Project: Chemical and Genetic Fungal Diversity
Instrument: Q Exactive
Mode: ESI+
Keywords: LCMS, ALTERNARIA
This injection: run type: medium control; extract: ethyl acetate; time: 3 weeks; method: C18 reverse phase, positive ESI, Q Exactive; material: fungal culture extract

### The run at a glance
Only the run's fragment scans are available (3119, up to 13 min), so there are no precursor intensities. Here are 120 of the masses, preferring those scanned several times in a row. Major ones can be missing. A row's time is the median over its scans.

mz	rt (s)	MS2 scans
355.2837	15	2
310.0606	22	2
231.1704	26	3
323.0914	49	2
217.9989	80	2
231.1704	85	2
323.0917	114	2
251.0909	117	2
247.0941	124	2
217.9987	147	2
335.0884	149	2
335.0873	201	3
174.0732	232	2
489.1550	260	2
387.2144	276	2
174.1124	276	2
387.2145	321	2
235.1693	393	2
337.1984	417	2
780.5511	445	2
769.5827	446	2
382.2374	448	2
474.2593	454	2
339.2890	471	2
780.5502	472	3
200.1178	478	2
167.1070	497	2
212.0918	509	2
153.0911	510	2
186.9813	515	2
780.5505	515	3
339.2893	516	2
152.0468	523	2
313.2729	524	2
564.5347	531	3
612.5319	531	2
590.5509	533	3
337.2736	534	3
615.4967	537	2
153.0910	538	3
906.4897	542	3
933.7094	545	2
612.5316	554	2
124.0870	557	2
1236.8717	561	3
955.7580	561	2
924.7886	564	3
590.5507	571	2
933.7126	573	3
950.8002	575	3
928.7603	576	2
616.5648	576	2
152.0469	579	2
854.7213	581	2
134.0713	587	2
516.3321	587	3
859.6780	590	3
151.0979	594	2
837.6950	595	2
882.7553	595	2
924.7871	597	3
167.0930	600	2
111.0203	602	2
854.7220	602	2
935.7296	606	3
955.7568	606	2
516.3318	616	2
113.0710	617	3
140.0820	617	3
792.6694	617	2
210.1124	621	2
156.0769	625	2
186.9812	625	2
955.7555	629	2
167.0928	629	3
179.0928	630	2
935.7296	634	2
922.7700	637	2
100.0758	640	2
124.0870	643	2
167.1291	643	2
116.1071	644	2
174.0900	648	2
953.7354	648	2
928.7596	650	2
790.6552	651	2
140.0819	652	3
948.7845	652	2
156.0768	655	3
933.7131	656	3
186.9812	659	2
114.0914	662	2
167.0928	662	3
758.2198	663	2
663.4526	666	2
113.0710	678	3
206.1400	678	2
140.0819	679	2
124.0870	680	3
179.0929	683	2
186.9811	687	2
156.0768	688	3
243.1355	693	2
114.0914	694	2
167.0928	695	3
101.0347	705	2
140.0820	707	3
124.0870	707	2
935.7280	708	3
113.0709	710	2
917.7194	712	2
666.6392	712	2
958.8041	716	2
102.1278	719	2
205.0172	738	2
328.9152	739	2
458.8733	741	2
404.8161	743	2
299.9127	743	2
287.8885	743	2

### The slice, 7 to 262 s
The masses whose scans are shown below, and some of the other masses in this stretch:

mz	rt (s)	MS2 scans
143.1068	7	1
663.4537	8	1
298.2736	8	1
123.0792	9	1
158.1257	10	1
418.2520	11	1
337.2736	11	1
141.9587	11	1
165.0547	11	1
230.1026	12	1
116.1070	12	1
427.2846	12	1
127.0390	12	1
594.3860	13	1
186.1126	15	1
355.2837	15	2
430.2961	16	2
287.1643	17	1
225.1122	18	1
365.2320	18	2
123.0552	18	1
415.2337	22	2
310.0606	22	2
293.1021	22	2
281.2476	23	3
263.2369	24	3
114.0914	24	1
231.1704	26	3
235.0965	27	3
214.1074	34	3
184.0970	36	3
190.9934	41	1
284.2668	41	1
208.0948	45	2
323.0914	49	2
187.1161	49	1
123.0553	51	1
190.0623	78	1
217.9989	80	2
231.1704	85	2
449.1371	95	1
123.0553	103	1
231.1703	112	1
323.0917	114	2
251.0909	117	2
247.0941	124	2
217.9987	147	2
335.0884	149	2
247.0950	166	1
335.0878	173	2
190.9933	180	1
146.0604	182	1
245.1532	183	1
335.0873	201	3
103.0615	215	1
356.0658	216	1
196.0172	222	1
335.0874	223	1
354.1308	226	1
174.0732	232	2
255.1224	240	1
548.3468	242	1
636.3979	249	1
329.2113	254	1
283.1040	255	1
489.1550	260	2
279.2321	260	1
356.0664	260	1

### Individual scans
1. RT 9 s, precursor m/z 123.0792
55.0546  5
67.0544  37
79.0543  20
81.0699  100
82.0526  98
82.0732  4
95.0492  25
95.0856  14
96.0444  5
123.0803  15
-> Composition C8H11O+; not identified further.
Peak formulas, by exact mass: 123.0803: C8H11O+ precursor; 95.0856: C7H11+ (loss of CO); 95.0492: C6H7O+ (loss of C2H4); 81.0699: C6H9+ (loss of C2H2O); 79.0543: C6H7+ (loss of C2H4O); 67.0544: C5H7+ (loss of C3H4O); 55.0546: C4H7+ (loss of C4H4O)

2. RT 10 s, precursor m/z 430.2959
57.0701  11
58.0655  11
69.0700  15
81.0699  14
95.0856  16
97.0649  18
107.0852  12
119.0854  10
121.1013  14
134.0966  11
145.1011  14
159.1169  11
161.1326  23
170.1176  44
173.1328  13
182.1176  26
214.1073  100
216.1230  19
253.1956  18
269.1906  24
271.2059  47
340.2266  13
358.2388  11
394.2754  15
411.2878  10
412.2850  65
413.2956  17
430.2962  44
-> [M+H]+ of C26H39NO4; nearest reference CCC(C)c1c(O)c(C(=O)C2C3C(C)CC(C)CC3C=CC2C2(C)OC2C)c(O)n1C, or a close isomer.
Peak formulas, by exact mass: 430.2962: C26H40NO4+ precursor; 412.2850: C26H38NO3+ (loss of H2O); 394.2754: C26H36NO2+ (loss of 2 H2O); 358.2388: C22H32NO3+ (loss of C4H8O); 340.2266: C22H30NO2+ (loss of C4H10O2); 214.1073: C10H16NO4+; 182.1176: C10H16NO2+; 170.1176: C9H16NO2+; 161.1326: C12H17+; 159.1169: C12H15+; 145.1011: C11H13+; 121.1013: C9H13+; 119.0854: C9H11+; 107.0852: C8H11+; 97.0649: C6H9O+; 95.0856: C7H11+; 81.0699: C6H9+; 69.0700: C5H9+; 57.0701: C4H9+

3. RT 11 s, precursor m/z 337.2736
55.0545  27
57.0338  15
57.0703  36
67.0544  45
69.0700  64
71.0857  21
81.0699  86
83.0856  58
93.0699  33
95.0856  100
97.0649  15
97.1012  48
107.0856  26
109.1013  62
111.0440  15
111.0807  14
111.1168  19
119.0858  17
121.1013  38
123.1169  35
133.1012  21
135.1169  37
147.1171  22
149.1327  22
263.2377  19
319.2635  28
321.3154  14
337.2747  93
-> Composition C21H37O3+; not identified further.
Peak formulas, by exact mass: 337.2747: C21H37O3+ precursor; 319.2635: C21H35O2+ (loss of H2O); 263.2377: C18H31O+ (loss of C3H6O2); 149.1327: C11H17+; 147.1171: C11H15+; 135.1169: C10H15+; 133.1012: C10H13+; 123.1169: C9H15+; 121.1013: C9H13+; 119.0858: C9H11+; 111.1168: C8H15+; 111.0807: C7H11O+; 111.0440: C6H7O2+; 109.1013: C8H13+; 107.0856: C8H11+; 97.1012: C7H13+; 97.0649: C6H9O+; 95.0856: C7H11+; 93.0699: C7H9+; 83.0856: C6H11+; 81.0699: C6H9+; 71.0857: C5H11+; 69.0700: C5H9+; 67.0544: C5H7+; 57.0703: C4H9+; 57.0338: C3H5O+; 55.0545: C4H7+

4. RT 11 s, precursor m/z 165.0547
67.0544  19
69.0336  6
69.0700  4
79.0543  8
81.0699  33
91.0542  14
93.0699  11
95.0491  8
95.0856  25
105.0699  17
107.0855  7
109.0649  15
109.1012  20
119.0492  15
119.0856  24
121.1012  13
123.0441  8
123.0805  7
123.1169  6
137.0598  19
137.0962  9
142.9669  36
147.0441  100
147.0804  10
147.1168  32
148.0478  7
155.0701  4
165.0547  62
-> Composition C9H9O3+; not identified further.
Peak formulas, by exact mass: 165.0547: C9H9O3+ precursor; 147.0441: C9H7O2+ (loss of H2O); 137.0598: C8H9O2+ (loss of CO); 123.0441: C7H7O2+ (loss of C2H2O); 119.0492: C8H7O+ (loss of CH2O2); 109.0649: C7H9O+ (loss of C2O2); 95.0491: C6H7O+ (loss of C3H2O2); 93.0699: C7H9+ (loss of C2O3); 91.0542: C7H7+ (loss of C2H2O3); 81.0699: C6H9+ (loss of C3O3); 79.0543: C6H7+ (loss of C3H2O3); 69.0336: C4H5O+ (loss of C5H4O2); 67.0544: C5H7+ (loss of C4H2O3)

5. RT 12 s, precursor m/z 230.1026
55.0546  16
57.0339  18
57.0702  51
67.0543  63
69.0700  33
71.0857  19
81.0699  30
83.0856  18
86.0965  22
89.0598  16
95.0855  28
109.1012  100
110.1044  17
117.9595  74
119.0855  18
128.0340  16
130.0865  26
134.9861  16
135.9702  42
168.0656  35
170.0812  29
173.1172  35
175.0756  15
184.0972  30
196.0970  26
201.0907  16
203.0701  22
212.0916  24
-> Composition C10H16NO5+; not identified further.
Peak formulas, by exact mass: 212.0916: C10H14NO4+ (loss of H2O); 184.0972: C9H14NO3+ (loss of CH2O2); 170.0812: C8H12NO3+ (loss of C2H4O2); 168.0656: C8H10NO3+ (loss of C2H6O2); 130.0865: C6H12NO2+; 128.0340: C5H6NO3+; 119.0855: C9H11+; 109.1012: C8H13+; 95.0855: C7H11+; 89.0598: C4H9O2+; 86.0965: C5H12N+; 83.0856: C6H11+; 81.0699: C6H9+; 71.0857: C5H11+; 69.0700: C5H9+; 67.0543: C5H7+; 57.0702: C4H9+; 57.0339: C3H5O+; 55.0546: C4H7+

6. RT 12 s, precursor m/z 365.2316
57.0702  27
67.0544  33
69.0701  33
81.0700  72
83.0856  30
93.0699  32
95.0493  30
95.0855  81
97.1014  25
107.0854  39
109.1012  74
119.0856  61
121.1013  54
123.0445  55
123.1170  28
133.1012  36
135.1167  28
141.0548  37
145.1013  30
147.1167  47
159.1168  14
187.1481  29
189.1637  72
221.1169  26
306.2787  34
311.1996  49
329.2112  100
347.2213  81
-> Ion C21H33O5+, likely [M+H]+ of C21H32O5; structure open.
Peak formulas, by exact mass: 347.2213: C21H31O4+ (loss of H2O); 329.2112: C21H29O3+ (loss of 2 H2O); 311.1996: C21H27O2+ (loss of 3 H2O); 221.1169: C13H17O3+; 189.1637: C14H21+; 187.1481: C14H19+; 159.1168: C12H15+; 147.1167: C11H15+; 145.1013: C11H13+; 141.0548: C7H9O3+; 135.1167: C10H15+; 133.1012: C10H13+; 123.1170: C9H15+; 123.0445: C7H7O2+; 121.1013: C9H13+; 119.0856: C9H11+; 109.1012: C8H13+; 107.0854: C8H11+; 97.1014: C7H13+; 95.0855: C7H11+; 95.0493: C6H7O+; 93.0699: C7H9+; 83.0856: C6H11+; 81.0700: C6H9+; 69.0701: C5H9+; 67.0544: C5H7+; 57.0702: C4H9+

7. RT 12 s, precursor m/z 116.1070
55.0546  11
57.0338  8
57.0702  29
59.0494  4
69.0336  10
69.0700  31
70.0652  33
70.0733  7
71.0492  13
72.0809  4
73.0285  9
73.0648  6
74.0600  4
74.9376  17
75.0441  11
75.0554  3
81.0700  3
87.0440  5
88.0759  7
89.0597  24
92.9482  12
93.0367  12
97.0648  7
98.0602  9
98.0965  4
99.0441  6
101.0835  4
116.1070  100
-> Composition C6H14NO+; not identified further.
Peak formulas, by exact mass: 116.1070: C6H14NO+ precursor; 98.0965: C6H12N+ (loss of H2O); 88.0759: C4H10NO+ (loss of C2H4); 81.0700: C6H9+ (loss of H2O + NH3); 74.0600: C3H8NO+ (loss of C3H6); 73.0648: C4H9O+ (loss of C2H5N); 72.0809: C4H10N+ (loss of C2H4O); 71.0492: C4H7O+ (loss of C2H7N); 70.0652: C4H8N+ (loss of C2H6O); 69.0700: C5H9+ (loss of CH5NO); 59.0494: C3H7O+ (loss of C3H7N); 57.0702: C4H9+ (loss of C2H5NO); 57.0338: C3H5O+ (loss of C3H9N); 55.0546: C4H7+ (loss of C2H7NO)

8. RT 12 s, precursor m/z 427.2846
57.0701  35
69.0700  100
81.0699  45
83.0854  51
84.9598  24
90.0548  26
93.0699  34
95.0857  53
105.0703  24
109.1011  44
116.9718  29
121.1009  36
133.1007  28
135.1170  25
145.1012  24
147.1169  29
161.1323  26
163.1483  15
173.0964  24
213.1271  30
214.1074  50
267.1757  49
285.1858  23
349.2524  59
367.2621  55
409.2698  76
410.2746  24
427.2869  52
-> Composition C27H39O4+; not identified further.
Peak formulas, by exact mass: 427.2869: C27H39O4+ precursor; 367.2621: C25H35O2+ (loss of C2H4O2); 349.2524: C25H33O+ (loss of C2H6O3); 285.1858: C19H25O2+; 213.1271: C15H17O+; 173.0964: C12H13O+; 163.1483: C12H19+; 161.1323: C12H17+; 147.1169: C11H15+; 145.1012: C11H13+; 135.1170: C10H15+; 133.1007: C10H13+; 121.1009: C9H13+; 109.1011: C8H13+; 105.0703: C8H9+; 95.0857: C7H11+; 93.0699: C7H9+; 83.0854: C6H11+; 81.0699: C6H9+; 69.0700: C5H9+; 57.0701: C4H9+

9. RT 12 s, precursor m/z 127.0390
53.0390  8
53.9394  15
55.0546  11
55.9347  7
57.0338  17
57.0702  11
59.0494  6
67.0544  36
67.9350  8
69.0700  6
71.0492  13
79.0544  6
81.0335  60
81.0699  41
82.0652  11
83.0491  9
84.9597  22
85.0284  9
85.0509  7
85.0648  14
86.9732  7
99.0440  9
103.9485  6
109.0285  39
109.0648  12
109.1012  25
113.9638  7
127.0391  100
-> Composition C6H7O3+; not identified further.
Peak formulas, by exact mass: 127.0391: C6H7O3+ precursor; 109.0285: C6H5O2+ (loss of H2O); 99.0440: C5H7O2+ (loss of CO); 85.0284: C4H5O2+ (loss of C2H2O); 83.0491: C5H7O+ (loss of CO2); 81.0335: C5H5O+ (loss of CH2O2); 71.0492: C4H7O+ (loss of C2O2); 57.0338: C3H5O+ (loss of C3H2O2); 55.0546: C4H7+ (loss of C2O3); 53.0390: C4H5+ (loss of C2H2O3)

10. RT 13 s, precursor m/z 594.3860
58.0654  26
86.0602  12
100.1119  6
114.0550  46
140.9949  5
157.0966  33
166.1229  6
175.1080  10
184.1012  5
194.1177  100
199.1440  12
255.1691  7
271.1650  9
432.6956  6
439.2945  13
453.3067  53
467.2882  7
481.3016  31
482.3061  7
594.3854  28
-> Ion C30H52N5O7+, likely [M+H]+ of C30H51N5O7; structure open. Class: Peptidomimetics.
Peak formulas, by exact mass: 594.3854: C30H52N5O7+ precursor; 481.3016: C24H41N4O6+; 453.3067: C23H41N4O5+; 439.2945: C27H39N2O3+; 271.1650: C13H23N2O4+; 199.1440: C10H19N2O2+; 194.1177: C11H16NO2+; 175.1080: C7H15N2O3+; 166.1229: C10H16NO+; 157.0966: C7H13N2O2+; 114.0550: C5H8NO2+; 100.1119: C6H14N+; 86.0602: C4H8NO+; 58.0654: C3H8N+

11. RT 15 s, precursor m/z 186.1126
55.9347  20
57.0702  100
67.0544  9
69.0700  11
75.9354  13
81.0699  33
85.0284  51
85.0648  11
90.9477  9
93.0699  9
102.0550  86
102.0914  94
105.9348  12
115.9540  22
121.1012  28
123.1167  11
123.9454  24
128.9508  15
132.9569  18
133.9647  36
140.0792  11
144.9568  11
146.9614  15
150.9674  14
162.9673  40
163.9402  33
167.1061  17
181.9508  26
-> Ion C9H16NO3+, likely [M+H]+ of C9H15NO3; structure open.
Peak formulas, by exact mass: 102.0914: C5H12NO+ (loss of C4H4O2); 102.0550: C4H8NO2+ (loss of C5H8O); 93.0699: C7H9+ (loss of C2H7NO3); 85.0648: C5H9O+; 85.0284: C4H5O2+; 81.0699: C6H9+; 69.0700: C5H9+; 67.0544: C5H7+; 57.0702: C4H9+
Ranked candidates for C9H15NO3 [M+H]+: 2-methyl-N-(3-oxobutanoyl)butanamide, CCC(C)C(=O)NC(=O)CC(C)=O (4%); N-(3-oxobutanoyl)pentanamide, CCCCC(=O)NC(=O)CC(C)=O (3%); CC(=O)CC(=O)NC(=O)CC(C)C (in silico) (3%); not listed (90%)

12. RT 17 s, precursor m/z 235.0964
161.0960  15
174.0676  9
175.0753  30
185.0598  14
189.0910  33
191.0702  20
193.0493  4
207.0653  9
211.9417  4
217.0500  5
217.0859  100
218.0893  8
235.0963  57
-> Ion C13H15O4+, likely [M+H]+ of C13H14O4; structure open.
Peak formulas, by exact mass: 235.0963: C13H15O4+ precursor; 217.0859: C13H13O3+ (loss of H2O); 207.0653: C11H11O4+ (loss of C2H4); 193.0493: C10H9O4+ (loss of C3H6); 191.0702: C11H11O3+ (loss of C2H4O); 189.0910: C12H13O2+ (loss of CH2O2); 185.0598: C12H9O2+; 175.0753: C11H11O2+ (loss of C2H4O2); 161.0960: C11H13O+ (loss of C2H2O3)

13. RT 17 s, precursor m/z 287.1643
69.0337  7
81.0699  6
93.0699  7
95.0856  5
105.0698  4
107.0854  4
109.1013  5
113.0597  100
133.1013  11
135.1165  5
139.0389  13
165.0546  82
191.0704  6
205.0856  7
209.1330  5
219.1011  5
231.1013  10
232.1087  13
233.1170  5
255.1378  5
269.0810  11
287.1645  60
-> Composition C18H23O3+; not identified further.
Peak formulas, by exact mass: 287.1645: C18H23O3+ precursor; 255.1378: C17H19O2+ (loss of CH4O); 233.1170: C14H17O3+ (loss of C4H6); 232.1087: C14H16O3+•; 231.1013: C14H15O3+ (loss of C4H8); 219.1011: C13H15O3+ (loss of C5H8); 209.1330: C16H17+ (loss of C2H6O3); 205.0856: C12H13O3+ (loss of C6H10); 191.0704: C11H11O3+ (loss of C7H12); 165.0546: C9H9O3+; 139.0389: C7H7O3+; 135.1165: C10H15+; 133.1013: C10H13+; 113.0597: C6H9O2+; 109.1013: C8H13+; 107.0854: C8H11+; 105.0698: C8H9+; 95.0856: C7H11+; 93.0699: C7H9+; 81.0699: C6H9+; 69.0337: C4H5O+

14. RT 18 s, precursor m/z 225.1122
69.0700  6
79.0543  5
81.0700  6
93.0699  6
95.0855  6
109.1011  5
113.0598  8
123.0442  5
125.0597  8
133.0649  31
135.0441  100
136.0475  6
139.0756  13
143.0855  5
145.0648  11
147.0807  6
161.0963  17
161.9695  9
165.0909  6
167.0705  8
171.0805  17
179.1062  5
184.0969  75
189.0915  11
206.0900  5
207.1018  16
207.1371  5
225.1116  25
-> Ion C12H17O4+, likely [M+H]+ of C12H16O4; structure open.
Peak formulas, by exact mass: 225.1116: C12H17O4+ precursor; 207.1018: C12H15O3+ (loss of H2O); 189.0915: C12H13O2+ (loss of 2 H2O); 179.1062: C11H15O2+ (loss of CH2O2); 171.0805: C12H11O+ (loss of 3 H2O); 167.0705: C9H11O3+ (loss of C3H6O); 165.0909: C10H13O2+ (loss of C2H4O2); 161.0963: C11H13O+ (loss of CH2O2 + H2O); 147.0807: C10H11O+ (loss of C2H6O3); 145.0648: C10H9O+; 143.0855: C11H11+; 139.0756: C8H11O2+ (loss of C4H6O2); 135.0441: C8H7O2+ (loss of C4H10O2); 133.0649: C9H9O+ (loss of C3H8O3); 125.0597: C7H9O2+; 123.0442: C7H7O2+; 113.0598: C6H9O2+; 109.1011: C8H13+; 95.0855: C7H11+; 93.0699: C7H9+; 81.0700: C6H9+; 79.0543: C6H7+; 69.0700: C5H9+

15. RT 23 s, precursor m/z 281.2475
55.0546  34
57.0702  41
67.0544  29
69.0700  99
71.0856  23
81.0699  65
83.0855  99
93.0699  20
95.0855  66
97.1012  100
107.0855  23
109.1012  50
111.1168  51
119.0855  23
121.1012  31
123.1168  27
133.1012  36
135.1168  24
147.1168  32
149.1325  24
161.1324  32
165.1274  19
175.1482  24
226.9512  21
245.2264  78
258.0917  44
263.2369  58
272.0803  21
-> Composition C18H33O2+; not identified further.
Peak formulas, by exact mass: 263.2369: C18H31O+ (loss of H2O); 245.2264: C18H29+ (loss of 2 H2O); 165.1274: C11H17O+; 149.1325: C11H17+; 147.1168: C11H15+; 135.1168: C10H15+; 133.1012: C10H13+; 123.1168: C9H15+; 121.1012: C9H13+; 119.0855: C9H11+; 111.1168: C8H15+; 109.1012: C8H13+; 107.0855: C8H11+; 97.1012: C7H13+; 95.0855: C7H11+; 93.0699: C7H9+; 83.0855: C6H11+; 81.0699: C6H9+; 71.0856: C5H11+; 69.0700: C5H9+; 67.0544: C5H7+; 57.0702: C4H9+; 55.0546: C4H7+

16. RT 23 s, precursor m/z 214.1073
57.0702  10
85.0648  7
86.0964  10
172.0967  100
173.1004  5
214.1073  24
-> Composition C10H16NO4+; not identified further.
Peak formulas, by exact mass: 214.1073: C10H16NO4+ precursor; 172.0967: C8H14NO3+ (loss of C2H2O); 86.0964: C5H12N+; 85.0648: C5H9O+; 57.0702: C4H9+

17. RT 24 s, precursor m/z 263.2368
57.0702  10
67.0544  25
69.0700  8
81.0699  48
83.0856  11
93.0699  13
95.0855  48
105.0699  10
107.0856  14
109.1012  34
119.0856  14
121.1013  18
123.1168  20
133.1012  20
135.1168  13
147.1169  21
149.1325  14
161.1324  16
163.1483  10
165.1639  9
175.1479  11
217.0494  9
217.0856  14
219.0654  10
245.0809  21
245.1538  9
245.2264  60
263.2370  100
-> Composition C18H31O+; not identified further.
Peak formulas, by exact mass: 263.2370: C18H31O+ precursor; 245.2264: C18H29+ (loss of H2O); 175.1479: C13H19+ (loss of C5H12O); 165.1639: C12H21+ (loss of C6H10O); 163.1483: C12H19+; 161.1324: C12H17+; 149.1325: C11H17+; 147.1169: C11H15+; 135.1168: C10H15+; 133.1012: C10H13+; 123.1168: C9H15+; 121.1013: C9H13+; 119.0856: C9H11+; 109.1012: C8H13+; 107.0856: C8H11+; 105.0699: C8H9+; 95.0855: C7H11+; 93.0699: C7H9+; 83.0856: C6H11+; 81.0699: C6H9+; 69.0700: C5H9+; 67.0544: C5H7+; 57.0702: C4H9+

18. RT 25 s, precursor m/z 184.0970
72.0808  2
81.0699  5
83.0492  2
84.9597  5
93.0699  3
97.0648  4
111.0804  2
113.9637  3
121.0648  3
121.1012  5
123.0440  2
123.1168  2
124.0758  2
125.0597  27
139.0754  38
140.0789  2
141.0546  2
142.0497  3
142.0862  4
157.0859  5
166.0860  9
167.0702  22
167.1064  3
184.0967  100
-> Ion C9H14NO3+, likely [M+H]+ of C9H13NO3; structure open.
Peak formulas, by exact mass: 184.0967: C9H14NO3+ precursor; 167.0702: C9H11O3+ (loss of NH3); 166.0860: C9H12NO2+ (loss of H2O); 157.0859: C8H13O3+ (loss of HCN); 142.0862: C7H12NO2+ (loss of C2H2O); 142.0497: C6H8NO3+ (loss of C3H6); 141.0546: C7H9O3+ (loss of C2H5N); 139.0754: C8H11O2+ (loss of CH3NO); 125.0597: C7H9O2+ (loss of C2H5NO); 124.0758: C7H10NO+ (loss of C2H4O2); 123.0440: C7H7O2+ (loss of C2H7NO); 121.0648: C8H9O+ (loss of CH5NO2); 111.0804: C7H11O+ (loss of C2H3NO2); 97.0648: C6H9O+ (loss of C3H5NO2); 93.0699: C7H9+ (loss of C2H5NO3); 83.0492: C5H7O+; 81.0699: C6H9+; 72.0808: C4H10N+
Ranked candidates for C9H13NO3 [M+H]+: 3-Aipta, CC(=O)C1=C(O)C(C(C)C)NC1=O (20%); not listed (80%)

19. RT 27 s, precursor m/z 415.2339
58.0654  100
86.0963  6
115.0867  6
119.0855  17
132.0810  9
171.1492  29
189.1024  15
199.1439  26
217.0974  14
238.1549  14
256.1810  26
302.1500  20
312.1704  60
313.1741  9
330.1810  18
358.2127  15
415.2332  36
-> C22H30N4O4, [M+H]+: Tentoxin or an isomer (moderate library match). CC(C)CC1NC(=O)C(C)N(C)C(=O)CNC(=O)C(=Cc2ccccc2)N(C)C1=O.
Peak formulas, by exact mass: 415.2332: C22H31N4O4+ precursor; 358.2127: C20H28N3O3+ (loss of C2H3NO); 330.1810: C18H24N3O3+ (loss of C4H7NO); 312.1704: C18H22N3O2+; 302.1500: C16H20N3O3+; 256.1810: C16H22N3+; 238.1549: C12H20N3O2+; 217.0974: C12H13N2O2+; 199.1439: C10H19N2O2+; 189.1024: C11H13N2O+; 171.1492: C9H19N2O+; 132.0810: C9H10N+; 115.0867: C5H11N2O+; 86.0963: C5H12N+; 58.0654: C3H8N+

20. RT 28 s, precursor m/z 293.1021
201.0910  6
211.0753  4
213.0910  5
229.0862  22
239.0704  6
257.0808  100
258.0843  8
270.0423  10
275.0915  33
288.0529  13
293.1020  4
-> C15H16O6, [M+H]+: Altenuene or an isomer (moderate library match). COc1cc(O)c2c(c1)C1=CC(O)C(O)CC1(C)OC2=O.
Peak formulas, by exact mass: 293.1020: C15H17O6+ precursor; 275.0915: C15H15O5+ (loss of H2O); 257.0808: C15H13O4+ (loss of 2 H2O); 239.0704: C15H11O3+ (loss of 3 H2O); 229.0862: C14H13O3+ (loss of CH2O2 + H2O); 213.0910: C14H13O2+ (loss of CH4O4); 211.0753: C14H11O2+; 201.0910: C13H13O2+ (loss of C2H4O4)

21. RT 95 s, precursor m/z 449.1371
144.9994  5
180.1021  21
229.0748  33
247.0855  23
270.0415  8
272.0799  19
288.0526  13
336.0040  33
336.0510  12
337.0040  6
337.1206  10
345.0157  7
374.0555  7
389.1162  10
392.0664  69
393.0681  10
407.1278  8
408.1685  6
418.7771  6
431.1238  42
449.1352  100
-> Ion C17H19ClFN10O2+; neutral C17H18ClFN10O2, RDBE 13; structure open.
Peak formulas, by exact mass: 449.1352: C17H19ClFN10O2+ precursor; 431.1238: C17H17ClFN10O+ (loss of H2O); 392.0664: C13H10ClFN10O2+•; 374.0555: C15H10ClFN7O2+ (loss of C2H9N3); 272.0799: C10H7FN9+; 247.0855: C9H8FN8+; 229.0748: C10H14ClN2O2+

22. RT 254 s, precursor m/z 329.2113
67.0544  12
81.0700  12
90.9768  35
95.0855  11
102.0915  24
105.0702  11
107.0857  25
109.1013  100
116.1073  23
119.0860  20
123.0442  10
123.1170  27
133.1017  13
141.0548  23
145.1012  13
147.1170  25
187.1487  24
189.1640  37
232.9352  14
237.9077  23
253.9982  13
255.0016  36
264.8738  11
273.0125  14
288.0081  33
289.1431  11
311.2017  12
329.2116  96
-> Composition C21H29O3+; not identified further.
Peak formulas, by exact mass: 329.2116: C21H29O3+ precursor; 311.2017: C21H27O2+ (loss of H2O); 189.1640: C14H21+; 187.1487: C14H19+; 147.1170: C11H15+; 145.1012: C11H13+; 141.0548: C7H9O3+; 133.1017: C10H13+; 123.1170: C9H15+; 123.0442: C7H7O2+; 119.0860: C9H11+; 109.1013: C8H13+; 107.0857: C8H11+; 105.0702: C8H9+; 95.0855: C7H11+; 81.0700: C6H9+; 67.0544: C5H7+

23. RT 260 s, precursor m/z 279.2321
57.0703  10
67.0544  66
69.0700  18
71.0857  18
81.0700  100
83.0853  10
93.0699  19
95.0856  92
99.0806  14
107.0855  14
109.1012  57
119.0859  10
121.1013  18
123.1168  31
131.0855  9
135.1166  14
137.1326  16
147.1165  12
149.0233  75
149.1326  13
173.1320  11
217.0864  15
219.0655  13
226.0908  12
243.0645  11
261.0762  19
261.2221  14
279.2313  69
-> Composition C18H31O2+; not identified further.
Peak formulas, by exact mass: 279.2313: C18H31O2+ precursor; 261.2221: C18H29O+ (loss of H2O); 149.1326: C11H17+; 147.1165: C11H15+; 137.1326: C10H17+; 135.1166: C10H15+; 131.0855: C10H11+; 123.1168: C9H15+; 121.1013: C9H13+; 119.0859: C9H11+; 109.1012: C8H13+; 107.0855: C8H11+; 99.0806: C6H11O+; 95.0856: C7H11+; 93.0699: C7H9+; 83.0853: C6H11+; 81.0700: C6H9+; 71.0857: C5H11+; 69.0700: C5H9+; 67.0544: C5H7+; 57.0703: C4H9+

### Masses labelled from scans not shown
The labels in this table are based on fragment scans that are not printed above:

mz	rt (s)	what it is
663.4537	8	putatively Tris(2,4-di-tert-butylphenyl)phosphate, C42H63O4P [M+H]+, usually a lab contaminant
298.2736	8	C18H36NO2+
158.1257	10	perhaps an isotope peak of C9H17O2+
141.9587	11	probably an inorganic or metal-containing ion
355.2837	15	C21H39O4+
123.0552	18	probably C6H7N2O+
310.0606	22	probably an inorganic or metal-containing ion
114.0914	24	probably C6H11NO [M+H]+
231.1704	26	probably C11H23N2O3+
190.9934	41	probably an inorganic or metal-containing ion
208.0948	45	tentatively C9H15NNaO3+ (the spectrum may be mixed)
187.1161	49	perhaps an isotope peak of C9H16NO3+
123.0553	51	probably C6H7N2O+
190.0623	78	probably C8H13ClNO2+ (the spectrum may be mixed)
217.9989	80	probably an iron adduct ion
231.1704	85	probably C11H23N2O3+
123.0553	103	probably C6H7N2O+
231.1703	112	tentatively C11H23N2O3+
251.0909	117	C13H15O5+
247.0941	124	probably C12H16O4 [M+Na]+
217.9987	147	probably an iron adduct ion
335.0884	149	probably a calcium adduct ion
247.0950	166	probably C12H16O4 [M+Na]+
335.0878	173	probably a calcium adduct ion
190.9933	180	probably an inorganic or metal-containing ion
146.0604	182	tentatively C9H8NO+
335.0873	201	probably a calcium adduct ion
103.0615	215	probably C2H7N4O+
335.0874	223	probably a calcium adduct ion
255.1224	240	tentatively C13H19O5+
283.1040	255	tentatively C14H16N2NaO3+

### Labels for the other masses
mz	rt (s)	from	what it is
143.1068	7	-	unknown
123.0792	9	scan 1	C8H11O+
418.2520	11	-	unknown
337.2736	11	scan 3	C21H37O3+
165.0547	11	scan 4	C9H9O3+
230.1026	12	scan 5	C10H16NO5+
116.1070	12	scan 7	C6H14NO+
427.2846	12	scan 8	C27H39O4+
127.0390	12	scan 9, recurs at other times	C6H7O3+ (perhaps background, or a peak's tail)
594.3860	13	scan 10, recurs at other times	probably C30H51N5O7 [M+H]+ (perhaps background, or a peak's tail)
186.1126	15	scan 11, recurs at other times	probably C9H15NO3 [M+H]+ (perhaps background, or a peak's tail)
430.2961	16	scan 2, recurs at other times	tentatively CCC(C)c1c(O)c(C(=O)C2C3C(C)CC(C)CC3C=CC2C2(C)OC2C)c(O)n1C or an isomer, C26H39NO4 [M+H]+ (perhaps background, or a peak's tail)
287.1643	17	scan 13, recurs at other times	C18H23O3+ (perhaps background, or a peak's tail)
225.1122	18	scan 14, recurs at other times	probably C12H16O4 [M+H]+ (perhaps background, or a peak's tail)
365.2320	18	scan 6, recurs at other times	probably C21H32O5 [M+H]+ (perhaps background, or a peak's tail)
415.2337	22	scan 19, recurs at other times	tentatively Tentoxin or an isomer, C22H30N4O4 [M+H]+ (perhaps background, or a peak's tail)
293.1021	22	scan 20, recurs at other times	tentatively Altenuene or an isomer, C15H16O6 [M+H]+ (perhaps background, or a peak's tail)
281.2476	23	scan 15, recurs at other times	C18H33O2+ (perhaps background, or a peak's tail)
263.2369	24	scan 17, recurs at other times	C18H31O+ (perhaps background, or a peak's tail)
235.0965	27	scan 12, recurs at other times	probably C13H14O4 [M+H]+ (perhaps background, or a peak's tail)
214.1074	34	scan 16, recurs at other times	C10H16NO4+ (perhaps background, or a peak's tail)
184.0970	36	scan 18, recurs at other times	probably C9H13NO3 [M+H]+ (perhaps background, or a peak's tail)
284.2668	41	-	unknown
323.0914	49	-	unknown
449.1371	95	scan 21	C17H19ClFN10O2+
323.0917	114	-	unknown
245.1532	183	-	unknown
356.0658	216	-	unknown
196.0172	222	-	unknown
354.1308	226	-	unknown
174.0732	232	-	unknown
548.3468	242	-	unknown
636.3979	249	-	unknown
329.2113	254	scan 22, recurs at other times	C21H29O3+ (perhaps background, or a peak's tail)
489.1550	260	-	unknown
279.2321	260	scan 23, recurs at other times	C18H31O2+ (perhaps background, or a peak's tail)
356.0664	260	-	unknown